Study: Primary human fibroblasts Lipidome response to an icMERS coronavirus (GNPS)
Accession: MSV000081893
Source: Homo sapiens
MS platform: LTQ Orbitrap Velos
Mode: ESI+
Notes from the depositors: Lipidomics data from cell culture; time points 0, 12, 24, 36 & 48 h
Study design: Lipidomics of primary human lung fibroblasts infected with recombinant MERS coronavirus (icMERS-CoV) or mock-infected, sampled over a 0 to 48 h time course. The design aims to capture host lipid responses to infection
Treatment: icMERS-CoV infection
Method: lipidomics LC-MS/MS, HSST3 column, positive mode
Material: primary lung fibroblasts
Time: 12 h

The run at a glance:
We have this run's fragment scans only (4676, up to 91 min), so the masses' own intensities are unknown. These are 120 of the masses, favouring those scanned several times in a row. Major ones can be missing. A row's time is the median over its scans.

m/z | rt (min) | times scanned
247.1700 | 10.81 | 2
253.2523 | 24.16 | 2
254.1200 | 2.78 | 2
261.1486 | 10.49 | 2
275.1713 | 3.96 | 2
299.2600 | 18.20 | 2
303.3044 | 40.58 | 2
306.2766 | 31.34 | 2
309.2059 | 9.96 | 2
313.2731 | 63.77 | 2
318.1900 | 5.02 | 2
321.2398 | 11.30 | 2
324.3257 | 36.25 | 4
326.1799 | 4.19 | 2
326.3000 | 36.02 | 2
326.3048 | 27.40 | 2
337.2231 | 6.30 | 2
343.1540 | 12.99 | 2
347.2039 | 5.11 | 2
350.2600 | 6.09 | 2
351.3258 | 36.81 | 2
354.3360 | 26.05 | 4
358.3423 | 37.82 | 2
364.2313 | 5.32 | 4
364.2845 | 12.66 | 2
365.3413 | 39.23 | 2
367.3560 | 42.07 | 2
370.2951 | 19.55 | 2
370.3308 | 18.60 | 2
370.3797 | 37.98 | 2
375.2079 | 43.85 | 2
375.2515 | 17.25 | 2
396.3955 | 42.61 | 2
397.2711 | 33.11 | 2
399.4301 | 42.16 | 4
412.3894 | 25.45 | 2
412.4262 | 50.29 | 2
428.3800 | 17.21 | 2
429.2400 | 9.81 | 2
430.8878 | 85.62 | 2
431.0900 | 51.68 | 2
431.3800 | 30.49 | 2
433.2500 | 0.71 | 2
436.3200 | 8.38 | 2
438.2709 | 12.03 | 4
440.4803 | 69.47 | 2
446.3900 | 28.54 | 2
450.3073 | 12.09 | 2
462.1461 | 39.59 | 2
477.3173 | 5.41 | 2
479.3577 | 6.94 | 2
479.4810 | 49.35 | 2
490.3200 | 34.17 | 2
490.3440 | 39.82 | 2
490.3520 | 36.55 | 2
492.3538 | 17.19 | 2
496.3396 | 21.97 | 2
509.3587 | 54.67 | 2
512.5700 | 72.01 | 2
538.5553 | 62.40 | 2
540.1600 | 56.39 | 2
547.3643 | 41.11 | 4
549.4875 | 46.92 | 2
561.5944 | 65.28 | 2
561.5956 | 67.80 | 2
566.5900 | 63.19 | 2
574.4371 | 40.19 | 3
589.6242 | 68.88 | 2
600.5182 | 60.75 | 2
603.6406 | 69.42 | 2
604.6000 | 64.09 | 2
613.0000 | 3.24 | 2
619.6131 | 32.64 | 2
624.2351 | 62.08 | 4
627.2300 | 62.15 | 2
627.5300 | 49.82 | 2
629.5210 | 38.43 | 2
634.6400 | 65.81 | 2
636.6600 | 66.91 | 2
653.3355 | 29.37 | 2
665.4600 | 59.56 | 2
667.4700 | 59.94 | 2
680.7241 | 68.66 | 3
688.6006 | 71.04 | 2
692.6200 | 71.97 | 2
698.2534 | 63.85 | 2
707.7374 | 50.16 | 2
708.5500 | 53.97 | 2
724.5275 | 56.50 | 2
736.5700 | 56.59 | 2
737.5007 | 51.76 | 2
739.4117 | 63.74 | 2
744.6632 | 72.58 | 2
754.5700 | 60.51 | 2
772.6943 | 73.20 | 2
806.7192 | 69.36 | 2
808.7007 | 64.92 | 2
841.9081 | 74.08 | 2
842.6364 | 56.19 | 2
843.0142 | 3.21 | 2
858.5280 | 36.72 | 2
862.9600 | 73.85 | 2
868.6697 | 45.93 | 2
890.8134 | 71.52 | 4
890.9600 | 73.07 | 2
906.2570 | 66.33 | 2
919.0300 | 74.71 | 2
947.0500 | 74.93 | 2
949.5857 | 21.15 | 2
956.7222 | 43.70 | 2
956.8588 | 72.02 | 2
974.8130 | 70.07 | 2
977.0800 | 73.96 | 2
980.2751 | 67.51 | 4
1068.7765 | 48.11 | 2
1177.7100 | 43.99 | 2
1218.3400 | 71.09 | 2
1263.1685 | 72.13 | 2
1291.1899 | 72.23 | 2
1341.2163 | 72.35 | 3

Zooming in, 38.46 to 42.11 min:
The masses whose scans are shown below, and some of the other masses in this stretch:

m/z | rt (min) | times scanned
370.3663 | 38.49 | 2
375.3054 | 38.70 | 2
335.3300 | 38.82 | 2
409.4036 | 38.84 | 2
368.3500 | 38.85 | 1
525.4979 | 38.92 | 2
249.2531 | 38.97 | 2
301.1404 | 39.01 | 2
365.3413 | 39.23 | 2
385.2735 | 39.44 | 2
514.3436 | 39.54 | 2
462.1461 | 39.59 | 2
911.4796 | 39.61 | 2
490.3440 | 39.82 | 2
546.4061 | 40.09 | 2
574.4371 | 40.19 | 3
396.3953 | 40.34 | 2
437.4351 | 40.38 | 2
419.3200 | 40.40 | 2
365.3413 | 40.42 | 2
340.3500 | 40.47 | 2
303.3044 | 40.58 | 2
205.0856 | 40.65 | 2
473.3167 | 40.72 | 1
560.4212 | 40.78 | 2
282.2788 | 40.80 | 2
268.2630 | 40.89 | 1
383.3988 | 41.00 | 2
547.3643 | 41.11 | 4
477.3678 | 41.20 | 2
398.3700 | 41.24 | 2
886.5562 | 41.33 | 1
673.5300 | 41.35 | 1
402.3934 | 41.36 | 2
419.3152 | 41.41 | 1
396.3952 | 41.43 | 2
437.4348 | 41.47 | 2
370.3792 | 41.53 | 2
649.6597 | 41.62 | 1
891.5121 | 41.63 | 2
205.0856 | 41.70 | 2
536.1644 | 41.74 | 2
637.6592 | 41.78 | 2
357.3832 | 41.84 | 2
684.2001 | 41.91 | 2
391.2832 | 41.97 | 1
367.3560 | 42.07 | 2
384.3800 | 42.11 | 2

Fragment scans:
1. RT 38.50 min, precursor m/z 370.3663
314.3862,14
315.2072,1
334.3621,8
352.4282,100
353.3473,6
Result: Tentative composition C23H48NO2+. Some main peaks are unassigned, so the spectrum may be mixed.

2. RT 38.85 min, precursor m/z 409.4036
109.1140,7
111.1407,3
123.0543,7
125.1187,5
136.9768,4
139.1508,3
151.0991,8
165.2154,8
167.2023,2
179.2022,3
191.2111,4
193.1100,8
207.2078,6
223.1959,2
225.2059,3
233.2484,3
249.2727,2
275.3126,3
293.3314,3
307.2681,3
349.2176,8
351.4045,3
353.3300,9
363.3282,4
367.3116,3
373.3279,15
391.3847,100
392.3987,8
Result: Composition C27H53O2+; not identified further. A better scan would help confirm this. Some main peaks are unassigned, so the spectrum may be mixed.

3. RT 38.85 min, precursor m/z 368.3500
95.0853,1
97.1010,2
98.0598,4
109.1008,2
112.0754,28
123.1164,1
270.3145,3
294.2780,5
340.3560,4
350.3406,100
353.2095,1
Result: Ion C23H46NO2+, likely [M+H]+ of C23H45NO2; structure open. Estimated probability 0.89.
Annotated peaks: 112.0754: C6H10NO+; 294.2780: C19H36NO+; 350.3406: C23H44NO+
Candidates for C23H45NO2 [M+H]+, with the chance of each: CCCCCCCCCCCCCCCCCCNC(=O)CCC(C)=O (in silico) (0.10); N-(3-hydroxypropyl)-3,7,11,15-tetramethylhexadec-2-enamide, CC(=CC(=O)NCCCO)CCCC(C)CCCC(C)CCCC(C)C (0.04); something else (0.86)

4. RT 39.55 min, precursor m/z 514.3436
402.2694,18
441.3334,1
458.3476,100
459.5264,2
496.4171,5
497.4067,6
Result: Tentative composition C31H49NO3P+. Another ion of the same compound would help confirm this. Some main peaks are unassigned, so the spectrum may be mixed.

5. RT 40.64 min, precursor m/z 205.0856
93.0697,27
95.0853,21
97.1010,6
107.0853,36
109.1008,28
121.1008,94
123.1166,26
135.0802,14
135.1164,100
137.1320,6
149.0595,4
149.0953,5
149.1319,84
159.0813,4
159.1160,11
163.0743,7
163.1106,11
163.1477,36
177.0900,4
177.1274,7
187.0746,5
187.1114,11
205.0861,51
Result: Composition C12H13O3+; not identified further. A better scan would help confirm this.

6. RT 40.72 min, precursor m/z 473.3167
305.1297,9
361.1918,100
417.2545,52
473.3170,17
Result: Ion C29H46O3P+, likely [M+H]+ of C29H45O3P; structure open. Estimated probability 0.70. Class: Benzene and substituted derivatives.
Annotated peaks: 305.1297: C17H22O3P+; 361.1918: C21H30O3P+; 417.2545: C25H38O3P+; 473.3170: C29H46O3P+ precursor

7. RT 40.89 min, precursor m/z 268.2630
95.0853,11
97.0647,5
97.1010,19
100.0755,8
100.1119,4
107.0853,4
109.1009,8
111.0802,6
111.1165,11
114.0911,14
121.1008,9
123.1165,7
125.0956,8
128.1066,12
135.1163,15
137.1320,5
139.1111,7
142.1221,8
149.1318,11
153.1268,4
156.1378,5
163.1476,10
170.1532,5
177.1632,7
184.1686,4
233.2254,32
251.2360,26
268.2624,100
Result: A weak lead: FA 17:1 amide, C17H33NO, [M+H]+. Estimated probability 0.63.
Annotated peaks: 95.0853: C7H11+; 97.0647: C6H9O+; 97.1010: C7H13+; 100.0755: C5H10NO+; 100.1119: C6H14N+; 107.0853: C8H11+; 109.1009: C8H13+; 111.0802: C7H11O+; 111.1165: C8H15+; 114.0911: C6H12NO+; 121.1008: C9H13+; 123.1165: C9H15+; 125.0956: C8H13O+; 128.1066: C7H14NO+; 135.1163: C10H15+; 137.1320: C10H17+; 139.1111: C9H15O+; 142.1221: C8H16NO+; 153.1268: C10H17O+; 156.1378: C9H18NO+; 170.1532: C10H20NO+; 184.1686: C11H22NO+; 233.2254: C17H29+; 251.2360: C17H31O+; 268.2624: C17H34NO+ precursor

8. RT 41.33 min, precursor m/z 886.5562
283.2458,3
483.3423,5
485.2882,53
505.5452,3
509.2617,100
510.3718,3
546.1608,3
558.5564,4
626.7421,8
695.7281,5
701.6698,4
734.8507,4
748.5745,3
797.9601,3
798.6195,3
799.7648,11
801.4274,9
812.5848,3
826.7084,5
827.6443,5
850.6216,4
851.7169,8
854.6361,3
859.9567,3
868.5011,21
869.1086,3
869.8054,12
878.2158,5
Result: Tentative composition C50H81NO10P+. Another ion of the same compound would help confirm this.

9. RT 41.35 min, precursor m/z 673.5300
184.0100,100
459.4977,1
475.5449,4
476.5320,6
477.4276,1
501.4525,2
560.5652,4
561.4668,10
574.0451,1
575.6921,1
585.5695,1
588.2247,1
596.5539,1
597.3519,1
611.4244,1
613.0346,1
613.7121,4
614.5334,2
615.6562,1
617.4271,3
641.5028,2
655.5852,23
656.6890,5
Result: Tentative composition C37H74N2O6P+. A better scan would help confirm this.

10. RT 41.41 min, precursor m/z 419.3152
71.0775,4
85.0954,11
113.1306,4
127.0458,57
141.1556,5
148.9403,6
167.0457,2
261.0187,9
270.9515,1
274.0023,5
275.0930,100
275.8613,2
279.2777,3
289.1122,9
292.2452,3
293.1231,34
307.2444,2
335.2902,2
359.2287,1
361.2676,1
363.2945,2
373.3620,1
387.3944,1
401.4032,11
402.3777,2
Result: Composition C26H43O4+; not identified further. A better scan would help confirm this. Some main peaks are unassigned, so the spectrum may be mixed.

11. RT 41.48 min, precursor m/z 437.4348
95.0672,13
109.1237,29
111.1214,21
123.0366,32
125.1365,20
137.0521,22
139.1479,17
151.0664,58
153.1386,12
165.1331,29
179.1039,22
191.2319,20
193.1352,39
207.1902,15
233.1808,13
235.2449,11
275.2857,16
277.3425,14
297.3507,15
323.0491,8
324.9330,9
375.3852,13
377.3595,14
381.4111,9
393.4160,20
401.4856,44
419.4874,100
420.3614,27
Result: Composition C29H57O2+; not identified further. A better scan would help confirm this. Some main peaks are unassigned, so the spectrum may be mixed.

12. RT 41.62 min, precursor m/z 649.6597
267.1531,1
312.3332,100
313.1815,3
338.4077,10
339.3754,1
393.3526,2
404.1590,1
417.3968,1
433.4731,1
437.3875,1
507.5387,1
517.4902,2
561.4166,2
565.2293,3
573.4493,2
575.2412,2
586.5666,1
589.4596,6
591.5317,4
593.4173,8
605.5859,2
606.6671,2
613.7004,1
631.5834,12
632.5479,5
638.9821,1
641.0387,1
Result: Tentative composition C42H85N2O2+. A better scan would help confirm this. Some main peaks are unassigned, so the spectrum may be mixed.

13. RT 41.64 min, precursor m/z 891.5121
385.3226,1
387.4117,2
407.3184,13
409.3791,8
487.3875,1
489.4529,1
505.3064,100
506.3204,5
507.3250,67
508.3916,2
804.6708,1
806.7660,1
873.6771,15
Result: Ion C50H77NaO10P+, likely [M+Na]+ of C50H77O10P; structure open. A better scan would help confirm this. Estimated probability 0.74.

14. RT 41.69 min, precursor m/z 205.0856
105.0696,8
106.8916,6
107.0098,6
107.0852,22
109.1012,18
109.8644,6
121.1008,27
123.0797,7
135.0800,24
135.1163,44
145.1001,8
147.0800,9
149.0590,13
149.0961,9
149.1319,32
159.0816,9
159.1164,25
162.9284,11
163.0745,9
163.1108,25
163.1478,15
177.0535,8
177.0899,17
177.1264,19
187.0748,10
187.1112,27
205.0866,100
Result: Composition C12H13O3+; not identified further.

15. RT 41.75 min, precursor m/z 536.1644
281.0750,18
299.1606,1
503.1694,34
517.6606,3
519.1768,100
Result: Likely siloxane background ion. A better scan would help confirm this. Estimated probability 0.93.

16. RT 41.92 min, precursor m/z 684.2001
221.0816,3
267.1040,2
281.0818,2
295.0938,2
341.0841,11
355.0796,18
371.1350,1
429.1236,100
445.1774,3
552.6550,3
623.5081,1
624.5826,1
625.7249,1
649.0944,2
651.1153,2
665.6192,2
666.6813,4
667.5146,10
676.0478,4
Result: Likely siloxane background ion. A better scan would help confirm this. Estimated probability 0.93.

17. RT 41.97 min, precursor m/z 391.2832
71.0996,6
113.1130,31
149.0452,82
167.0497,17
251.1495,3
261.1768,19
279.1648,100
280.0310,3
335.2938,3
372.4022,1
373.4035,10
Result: Likely siloxane background ion. Estimated probability 0.95.

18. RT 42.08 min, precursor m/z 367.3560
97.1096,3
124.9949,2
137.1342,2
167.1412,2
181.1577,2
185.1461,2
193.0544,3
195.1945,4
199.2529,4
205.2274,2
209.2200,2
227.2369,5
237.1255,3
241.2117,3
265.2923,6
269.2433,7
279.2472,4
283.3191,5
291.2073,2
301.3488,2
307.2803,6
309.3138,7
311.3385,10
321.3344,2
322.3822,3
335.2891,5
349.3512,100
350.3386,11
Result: Tentative composition C24H47O2+. Some main peaks are unassigned, so the spectrum may be mixed.

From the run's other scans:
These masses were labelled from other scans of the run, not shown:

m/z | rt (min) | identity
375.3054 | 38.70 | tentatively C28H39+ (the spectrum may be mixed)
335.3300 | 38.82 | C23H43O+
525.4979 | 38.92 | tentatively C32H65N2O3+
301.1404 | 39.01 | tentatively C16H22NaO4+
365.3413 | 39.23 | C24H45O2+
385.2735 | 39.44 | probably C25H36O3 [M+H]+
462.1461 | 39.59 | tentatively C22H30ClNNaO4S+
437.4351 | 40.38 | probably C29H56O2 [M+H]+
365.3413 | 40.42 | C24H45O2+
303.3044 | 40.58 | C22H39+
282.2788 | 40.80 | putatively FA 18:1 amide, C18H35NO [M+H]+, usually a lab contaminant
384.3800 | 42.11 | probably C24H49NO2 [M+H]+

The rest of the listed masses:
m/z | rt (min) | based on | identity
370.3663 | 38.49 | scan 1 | tentatively C23H48NO2+ (the spectrum may be mixed)
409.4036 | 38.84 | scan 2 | probably C27H53O2+ (the spectrum may be mixed)
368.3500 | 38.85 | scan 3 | probably C23H45NO2 [M+H]+
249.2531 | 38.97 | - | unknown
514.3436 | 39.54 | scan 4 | tentatively C31H49NO3P+ (the spectrum may be mixed)
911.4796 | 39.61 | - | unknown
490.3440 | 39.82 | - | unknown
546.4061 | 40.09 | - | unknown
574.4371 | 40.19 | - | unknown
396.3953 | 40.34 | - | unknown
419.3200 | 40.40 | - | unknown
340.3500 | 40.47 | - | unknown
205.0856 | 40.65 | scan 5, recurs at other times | probably C12H13O3+ (perhaps background, or a peak's tail)
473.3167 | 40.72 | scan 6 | probably C29H45O3P [M+H]+
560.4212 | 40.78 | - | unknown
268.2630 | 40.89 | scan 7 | tentatively FA 17:1 amide, C17H33NO [M+H]+, usually a lab contaminant
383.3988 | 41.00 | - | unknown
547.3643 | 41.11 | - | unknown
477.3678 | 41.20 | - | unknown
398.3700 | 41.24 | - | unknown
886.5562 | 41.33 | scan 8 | tentatively C50H81NO10P+
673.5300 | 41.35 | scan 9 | tentatively C37H74N2O6P+
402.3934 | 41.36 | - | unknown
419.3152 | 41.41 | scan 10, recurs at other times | probably C26H43O4+ (the spectrum may be mixed) (perhaps background, or a peak's tail)
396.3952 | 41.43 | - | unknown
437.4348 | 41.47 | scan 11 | probably C29H57O2+ (the spectrum may be mixed)
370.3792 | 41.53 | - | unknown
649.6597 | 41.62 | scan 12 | tentatively C42H85N2O2+ (the spectrum may be mixed)
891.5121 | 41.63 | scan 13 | probably C50H77O10P [M+Na]+
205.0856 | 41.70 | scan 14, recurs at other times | probably C12H13O3+ (perhaps background, or a peak's tail)
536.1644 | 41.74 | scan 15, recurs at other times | probably a siloxane background ion (perhaps background, or a peak's tail)
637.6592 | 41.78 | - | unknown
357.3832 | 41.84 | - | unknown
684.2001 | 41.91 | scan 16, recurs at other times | probably a siloxane background ion (perhaps background, or a peak's tail)
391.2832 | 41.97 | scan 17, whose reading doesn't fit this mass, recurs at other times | unknown (perhaps background, or a peak's tail)
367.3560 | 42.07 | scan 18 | tentatively C24H47O2+ (the spectrum may be mixed)